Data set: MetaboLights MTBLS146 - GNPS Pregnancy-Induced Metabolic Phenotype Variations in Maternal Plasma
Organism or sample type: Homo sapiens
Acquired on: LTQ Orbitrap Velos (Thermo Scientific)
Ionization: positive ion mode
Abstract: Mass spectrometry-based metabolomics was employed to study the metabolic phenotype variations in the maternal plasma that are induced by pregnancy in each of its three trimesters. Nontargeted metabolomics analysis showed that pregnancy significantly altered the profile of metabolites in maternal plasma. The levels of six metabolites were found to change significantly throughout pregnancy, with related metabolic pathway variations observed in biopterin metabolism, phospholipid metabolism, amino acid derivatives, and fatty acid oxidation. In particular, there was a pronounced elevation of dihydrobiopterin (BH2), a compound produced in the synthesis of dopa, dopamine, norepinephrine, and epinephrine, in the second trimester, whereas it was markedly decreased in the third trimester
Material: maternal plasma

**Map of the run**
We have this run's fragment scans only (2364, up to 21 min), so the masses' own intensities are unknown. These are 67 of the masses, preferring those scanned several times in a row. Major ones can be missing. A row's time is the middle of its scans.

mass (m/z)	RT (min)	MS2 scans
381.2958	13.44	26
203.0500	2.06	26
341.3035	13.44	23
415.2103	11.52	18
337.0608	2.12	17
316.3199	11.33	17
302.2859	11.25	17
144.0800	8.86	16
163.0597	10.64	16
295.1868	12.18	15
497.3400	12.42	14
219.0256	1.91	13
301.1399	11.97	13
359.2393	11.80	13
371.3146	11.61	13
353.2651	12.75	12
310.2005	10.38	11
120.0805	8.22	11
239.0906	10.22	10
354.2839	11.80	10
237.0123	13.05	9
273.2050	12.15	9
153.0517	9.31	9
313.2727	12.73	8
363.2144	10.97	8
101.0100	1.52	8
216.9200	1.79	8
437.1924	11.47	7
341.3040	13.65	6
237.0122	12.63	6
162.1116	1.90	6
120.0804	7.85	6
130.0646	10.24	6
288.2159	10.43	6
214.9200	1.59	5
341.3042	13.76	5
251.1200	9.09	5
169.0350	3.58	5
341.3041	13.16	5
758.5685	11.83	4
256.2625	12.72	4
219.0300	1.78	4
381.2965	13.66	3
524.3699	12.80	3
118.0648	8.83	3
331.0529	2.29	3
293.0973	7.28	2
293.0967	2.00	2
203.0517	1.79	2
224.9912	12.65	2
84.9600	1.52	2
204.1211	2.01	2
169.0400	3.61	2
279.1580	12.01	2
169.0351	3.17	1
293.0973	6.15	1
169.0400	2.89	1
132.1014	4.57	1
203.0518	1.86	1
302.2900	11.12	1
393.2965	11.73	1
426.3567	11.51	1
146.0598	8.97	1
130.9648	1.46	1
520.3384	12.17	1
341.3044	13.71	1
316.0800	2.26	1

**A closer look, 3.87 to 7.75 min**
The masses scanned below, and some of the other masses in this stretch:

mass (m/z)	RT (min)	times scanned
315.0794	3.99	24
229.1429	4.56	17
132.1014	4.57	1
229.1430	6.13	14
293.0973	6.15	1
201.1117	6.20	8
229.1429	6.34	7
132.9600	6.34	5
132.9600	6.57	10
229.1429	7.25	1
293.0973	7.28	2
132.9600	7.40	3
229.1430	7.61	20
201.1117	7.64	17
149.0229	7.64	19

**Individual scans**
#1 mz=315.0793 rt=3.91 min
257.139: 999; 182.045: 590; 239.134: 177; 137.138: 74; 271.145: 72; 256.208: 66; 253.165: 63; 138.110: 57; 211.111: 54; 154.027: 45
Ion formula C10H16N2NaO8+; adduct and structure open. A better scan would help confirm this. Much of the strong signal is not assigned to this ion.

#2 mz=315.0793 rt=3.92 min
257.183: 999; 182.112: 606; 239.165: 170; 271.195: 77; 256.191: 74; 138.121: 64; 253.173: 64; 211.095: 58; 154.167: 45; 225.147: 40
Ion formula C10H16N2NaO8+; adduct and structure open. A better scan would help confirm this. Much of the strong signal is not assigned to this ion.

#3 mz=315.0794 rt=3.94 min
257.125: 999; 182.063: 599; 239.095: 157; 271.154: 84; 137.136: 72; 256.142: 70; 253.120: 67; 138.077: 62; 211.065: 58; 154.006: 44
Tentative composition C10H16N2NaO8+. A better scan would help confirm this. Much of the strong signal is not assigned to this ion.

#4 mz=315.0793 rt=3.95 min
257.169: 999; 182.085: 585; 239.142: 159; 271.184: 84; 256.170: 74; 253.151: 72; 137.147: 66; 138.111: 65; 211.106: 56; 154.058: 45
Ion formula C10H16N2NaO8+; adduct and structure open. A better scan would help confirm this. Much of the strong signal is not assigned to this ion.

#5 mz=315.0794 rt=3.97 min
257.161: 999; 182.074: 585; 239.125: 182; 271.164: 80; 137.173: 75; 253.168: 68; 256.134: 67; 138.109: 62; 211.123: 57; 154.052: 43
Tentative composition C10H16N2NaO8+. A better scan would help confirm this. Much of the strong signal is not assigned to this ion.

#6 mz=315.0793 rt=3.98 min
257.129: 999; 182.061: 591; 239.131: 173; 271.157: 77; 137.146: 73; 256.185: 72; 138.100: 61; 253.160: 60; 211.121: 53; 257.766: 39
Ion formula C10H16N2NaO8+; adduct and structure open. A better scan would help confirm this. Much of the strong signal is not assigned to this ion.

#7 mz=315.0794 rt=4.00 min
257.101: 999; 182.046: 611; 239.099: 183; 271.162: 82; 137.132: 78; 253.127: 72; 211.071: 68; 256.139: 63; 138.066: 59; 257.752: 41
Ion formula C10H16N2NaO8+; adduct and structure open. A better scan would help confirm this. Much of the strong signal is not assigned to this ion.

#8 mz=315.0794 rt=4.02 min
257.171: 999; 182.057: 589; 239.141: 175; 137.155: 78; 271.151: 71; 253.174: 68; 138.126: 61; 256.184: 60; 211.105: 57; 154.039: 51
Tentative composition C10H16N2NaO8+. A better scan would help confirm this. Much of the strong signal is not assigned to this ion.

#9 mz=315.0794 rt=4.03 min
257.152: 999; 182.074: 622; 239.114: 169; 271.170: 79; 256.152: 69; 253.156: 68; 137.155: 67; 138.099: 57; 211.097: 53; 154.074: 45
Tentative composition C10H16N2NaO8+. A better scan would help confirm this. Much of the strong signal is not assigned to this ion.

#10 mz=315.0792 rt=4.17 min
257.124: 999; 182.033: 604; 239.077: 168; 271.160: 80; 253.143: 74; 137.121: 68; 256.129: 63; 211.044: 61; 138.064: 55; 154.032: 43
Tentative composition C10H16N2NaO8+. A better scan would help confirm this. Much of the strong signal is not assigned to this ion.

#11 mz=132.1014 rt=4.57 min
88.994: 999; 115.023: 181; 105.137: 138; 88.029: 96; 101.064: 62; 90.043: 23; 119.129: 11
Tentative composition C6H14NO2+. Much of the strong signal is not assigned to this ion.

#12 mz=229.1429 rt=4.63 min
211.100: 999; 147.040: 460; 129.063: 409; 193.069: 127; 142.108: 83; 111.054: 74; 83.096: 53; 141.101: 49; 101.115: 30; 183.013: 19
Tentative composition C12H21O4+. A better scan would help confirm this. Much of the strong signal is not assigned to this ion.

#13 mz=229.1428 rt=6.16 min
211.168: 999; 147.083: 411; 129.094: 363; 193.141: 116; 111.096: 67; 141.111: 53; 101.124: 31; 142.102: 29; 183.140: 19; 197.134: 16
Tentative composition C12H21O4+. A better scan would help confirm this. Much of the strong signal is not assigned to this ion.

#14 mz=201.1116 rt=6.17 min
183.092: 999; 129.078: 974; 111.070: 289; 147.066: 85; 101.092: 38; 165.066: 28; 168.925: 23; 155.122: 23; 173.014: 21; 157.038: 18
Tentative composition C10H17O4+. A better scan would help confirm this. Much of the strong signal is not assigned to this ion.

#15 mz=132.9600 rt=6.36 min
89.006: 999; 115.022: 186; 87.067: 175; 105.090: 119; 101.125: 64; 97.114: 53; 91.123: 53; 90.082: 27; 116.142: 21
Reads as inorganic or metal-containing ion. A better scan would help confirm this.

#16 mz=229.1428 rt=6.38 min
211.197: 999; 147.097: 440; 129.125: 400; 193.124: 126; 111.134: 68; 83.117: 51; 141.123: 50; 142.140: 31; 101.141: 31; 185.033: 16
Tentative composition C12H21O4+. A better scan would help confirm this. Much of the strong signal is not assigned to this ion.

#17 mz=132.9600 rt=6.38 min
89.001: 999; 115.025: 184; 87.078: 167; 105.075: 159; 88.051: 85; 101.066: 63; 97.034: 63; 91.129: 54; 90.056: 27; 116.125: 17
Reads as inorganic or metal-containing ion. A better scan would help confirm this.

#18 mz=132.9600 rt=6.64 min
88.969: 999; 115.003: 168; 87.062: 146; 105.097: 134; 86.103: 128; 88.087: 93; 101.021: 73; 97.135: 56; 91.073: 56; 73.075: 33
Reads as inorganic or metal-containing ion. A better scan would help confirm this.

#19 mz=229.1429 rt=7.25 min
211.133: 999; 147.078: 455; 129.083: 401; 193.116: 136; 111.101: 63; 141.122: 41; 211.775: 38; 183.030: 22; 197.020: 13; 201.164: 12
C12H21O4+; most likely C12H20O4 as [M+H]+. No structure assigned. A better scan would help confirm this.
Peaks:
211.133 C12H19O3+ loss of H2O

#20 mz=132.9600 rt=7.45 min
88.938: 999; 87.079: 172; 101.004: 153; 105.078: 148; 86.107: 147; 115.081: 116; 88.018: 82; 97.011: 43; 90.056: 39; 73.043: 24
Reads as inorganic or metal-containing ion. A better scan would help confirm this.

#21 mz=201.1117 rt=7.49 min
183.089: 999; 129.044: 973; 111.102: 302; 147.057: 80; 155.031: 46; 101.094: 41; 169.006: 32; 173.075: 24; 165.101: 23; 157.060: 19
Tentative composition C10H17O4+. A better scan would help confirm this. Much of the strong signal is not assigned to this ion.

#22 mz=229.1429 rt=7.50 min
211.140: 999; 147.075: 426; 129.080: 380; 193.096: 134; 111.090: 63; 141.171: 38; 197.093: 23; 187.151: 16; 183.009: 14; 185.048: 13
Ion formula C12H21O4+; adduct and structure open. A better scan would help confirm this. Much of the strong signal is not assigned to this ion.

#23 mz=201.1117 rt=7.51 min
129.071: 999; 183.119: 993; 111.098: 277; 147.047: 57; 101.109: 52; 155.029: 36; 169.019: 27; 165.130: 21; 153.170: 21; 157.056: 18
Tentative composition C10H17O4+. A better scan would help confirm this. Much of the strong signal is not assigned to this ion.

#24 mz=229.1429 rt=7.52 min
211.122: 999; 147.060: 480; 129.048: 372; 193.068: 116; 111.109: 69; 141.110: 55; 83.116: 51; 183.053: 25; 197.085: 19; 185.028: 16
Ion formula C12H21O4+; adduct and structure open. A better scan would help confirm this. Much of the strong signal is not assigned to this ion.

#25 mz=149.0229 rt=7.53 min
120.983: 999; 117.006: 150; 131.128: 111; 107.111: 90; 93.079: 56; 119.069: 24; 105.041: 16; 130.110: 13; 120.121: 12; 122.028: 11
Reads as inorganic or metal-containing ion. A better scan would help confirm this.

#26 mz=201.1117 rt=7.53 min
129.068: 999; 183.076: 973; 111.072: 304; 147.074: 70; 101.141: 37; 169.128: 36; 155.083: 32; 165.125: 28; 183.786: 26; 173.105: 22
Tentative composition C10H17O4+. A better scan would help confirm this. Much of the strong signal is not assigned to this ion.

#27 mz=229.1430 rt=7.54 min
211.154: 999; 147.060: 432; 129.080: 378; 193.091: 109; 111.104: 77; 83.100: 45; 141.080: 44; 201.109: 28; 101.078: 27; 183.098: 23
Ion formula C12H21O4+; adduct and structure open. A better scan would help confirm this. Much of the strong signal is not assigned to this ion.

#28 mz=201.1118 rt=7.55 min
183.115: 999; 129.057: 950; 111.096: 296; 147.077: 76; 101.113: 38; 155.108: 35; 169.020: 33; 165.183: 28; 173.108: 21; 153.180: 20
Tentative composition C10H17O4+. A better scan would help confirm this. Much of the strong signal is not assigned to this ion.

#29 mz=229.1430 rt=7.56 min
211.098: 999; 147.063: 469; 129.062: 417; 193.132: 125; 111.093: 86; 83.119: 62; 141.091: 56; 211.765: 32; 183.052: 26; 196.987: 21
Ion formula C12H21O4+; adduct and structure open. A better scan would help confirm this. Much of the strong signal is not assigned to this ion.

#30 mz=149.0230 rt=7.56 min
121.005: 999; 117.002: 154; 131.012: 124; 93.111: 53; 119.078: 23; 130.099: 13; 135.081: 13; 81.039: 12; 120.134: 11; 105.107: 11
Tentative composition C8H5O3+. A better scan would help confirm this. Much of the strong signal is not assigned to this ion.

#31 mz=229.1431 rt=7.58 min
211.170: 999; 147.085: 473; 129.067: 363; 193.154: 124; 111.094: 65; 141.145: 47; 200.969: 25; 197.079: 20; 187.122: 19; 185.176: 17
Tentative composition C12H21O4+. A better scan would help confirm this. Much of the strong signal is not assigned to this ion.

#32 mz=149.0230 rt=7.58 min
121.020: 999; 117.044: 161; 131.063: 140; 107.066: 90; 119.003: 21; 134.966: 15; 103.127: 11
Tentative composition C8H5O3+. A better scan would help confirm this. Much of the strong signal is not assigned to this ion.

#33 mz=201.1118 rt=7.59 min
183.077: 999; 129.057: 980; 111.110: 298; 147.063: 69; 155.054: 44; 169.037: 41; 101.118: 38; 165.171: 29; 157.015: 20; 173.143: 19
Tentative composition C10H17O4+. A better scan would help confirm this. Much of the strong signal is not assigned to this ion.

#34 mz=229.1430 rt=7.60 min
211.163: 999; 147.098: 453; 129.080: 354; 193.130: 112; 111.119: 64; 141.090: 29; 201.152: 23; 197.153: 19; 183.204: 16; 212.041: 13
Tentative composition C12H21O4+. A better scan would help confirm this. Much of the strong signal is not assigned to this ion.

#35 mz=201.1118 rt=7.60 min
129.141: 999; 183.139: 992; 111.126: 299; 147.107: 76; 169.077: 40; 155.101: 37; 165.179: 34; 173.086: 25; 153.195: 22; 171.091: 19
Tentative composition C10H17O4+. A better scan would help confirm this. Much of the strong signal is not assigned to this ion.

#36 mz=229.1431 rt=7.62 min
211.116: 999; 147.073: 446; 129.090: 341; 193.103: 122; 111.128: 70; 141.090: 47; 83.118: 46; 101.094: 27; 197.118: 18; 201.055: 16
Tentative composition C12H21O4+. A better scan would help confirm this. Much of the strong signal is not assigned to this ion.

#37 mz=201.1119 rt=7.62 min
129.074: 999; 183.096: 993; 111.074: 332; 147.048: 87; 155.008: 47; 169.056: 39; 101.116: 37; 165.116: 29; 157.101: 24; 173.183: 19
Tentative composition C10H17O4+. A better scan would help confirm this. Much of the strong signal is not assigned to this ion.

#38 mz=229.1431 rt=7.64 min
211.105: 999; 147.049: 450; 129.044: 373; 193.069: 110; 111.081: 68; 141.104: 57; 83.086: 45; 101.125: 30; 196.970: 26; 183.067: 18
Tentative composition C12H21O4+. A better scan would help confirm this. Much of the strong signal is not assigned to this ion.

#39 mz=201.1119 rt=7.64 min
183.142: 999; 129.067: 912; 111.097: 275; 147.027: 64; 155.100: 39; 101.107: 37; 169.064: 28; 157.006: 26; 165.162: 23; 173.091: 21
Tentative composition C10H17O4+. A better scan would help confirm this. Much of the strong signal is not assigned to this ion.

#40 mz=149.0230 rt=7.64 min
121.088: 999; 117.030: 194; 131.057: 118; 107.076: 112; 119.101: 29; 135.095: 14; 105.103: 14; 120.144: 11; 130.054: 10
Tentative composition C8H5O3+. A better scan would help confirm this. Much of the strong signal is not assigned to this ion.

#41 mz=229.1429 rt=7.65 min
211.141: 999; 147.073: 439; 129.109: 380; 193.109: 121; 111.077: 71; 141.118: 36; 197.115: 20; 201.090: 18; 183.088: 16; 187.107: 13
Tentative composition C12H21O4+. A better scan would help confirm this. Much of the strong signal is not assigned to this ion.

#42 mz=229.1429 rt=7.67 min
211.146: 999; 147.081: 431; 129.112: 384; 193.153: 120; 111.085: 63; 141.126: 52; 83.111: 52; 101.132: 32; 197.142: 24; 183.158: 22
Tentative composition C12H21O4+. A better scan would help confirm this. Much of the strong signal is not assigned to this ion.

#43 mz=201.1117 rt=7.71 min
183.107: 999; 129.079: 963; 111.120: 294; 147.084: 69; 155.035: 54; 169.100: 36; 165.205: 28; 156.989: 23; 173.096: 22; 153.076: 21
Tentative composition C10H17O4+. A better scan would help confirm this. Much of the strong signal is not assigned to this ion.

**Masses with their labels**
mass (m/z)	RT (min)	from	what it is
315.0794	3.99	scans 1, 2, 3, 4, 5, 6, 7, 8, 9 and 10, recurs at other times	probably C10H16N2NaO8+ (the spectrum may be mixed) (perhaps background, or a peak's tail)
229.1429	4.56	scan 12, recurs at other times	tentatively C12H21O4+ (the spectrum may be mixed) (perhaps background, or a peak's tail)
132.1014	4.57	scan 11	tentatively C6H14NO2+ (the spectrum may be mixed)
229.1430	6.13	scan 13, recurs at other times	tentatively C12H21O4+ (the spectrum may be mixed) (perhaps background, or a peak's tail)
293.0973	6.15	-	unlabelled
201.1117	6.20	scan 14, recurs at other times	tentatively C10H17O4+ (the spectrum may be mixed) (perhaps background, or a peak's tail)
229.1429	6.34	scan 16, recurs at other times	tentatively C12H21O4+ (the spectrum may be mixed) (perhaps background, or a peak's tail)
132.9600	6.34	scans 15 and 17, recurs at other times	probably an inorganic or metal-containing ion (perhaps background, or a peak's tail)
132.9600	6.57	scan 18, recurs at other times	probably an inorganic or metal-containing ion (perhaps background, or a peak's tail)
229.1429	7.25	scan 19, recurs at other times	probably C12H20O4 [M+H]+ (perhaps background, or a peak's tail)
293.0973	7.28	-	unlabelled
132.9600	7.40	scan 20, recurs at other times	probably an inorganic or metal-containing ion (perhaps background, or a peak's tail)
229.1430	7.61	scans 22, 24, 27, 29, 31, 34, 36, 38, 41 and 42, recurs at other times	probably C12H21O4+ (the spectrum may be mixed) (perhaps background, or a peak's tail)
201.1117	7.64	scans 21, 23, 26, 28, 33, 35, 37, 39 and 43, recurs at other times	tentatively C10H17O4+ (the spectrum may be mixed) (perhaps background, or a peak's tail)
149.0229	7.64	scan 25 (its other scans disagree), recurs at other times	probably an inorganic or metal-containing ion (perhaps background, or a peak's tail)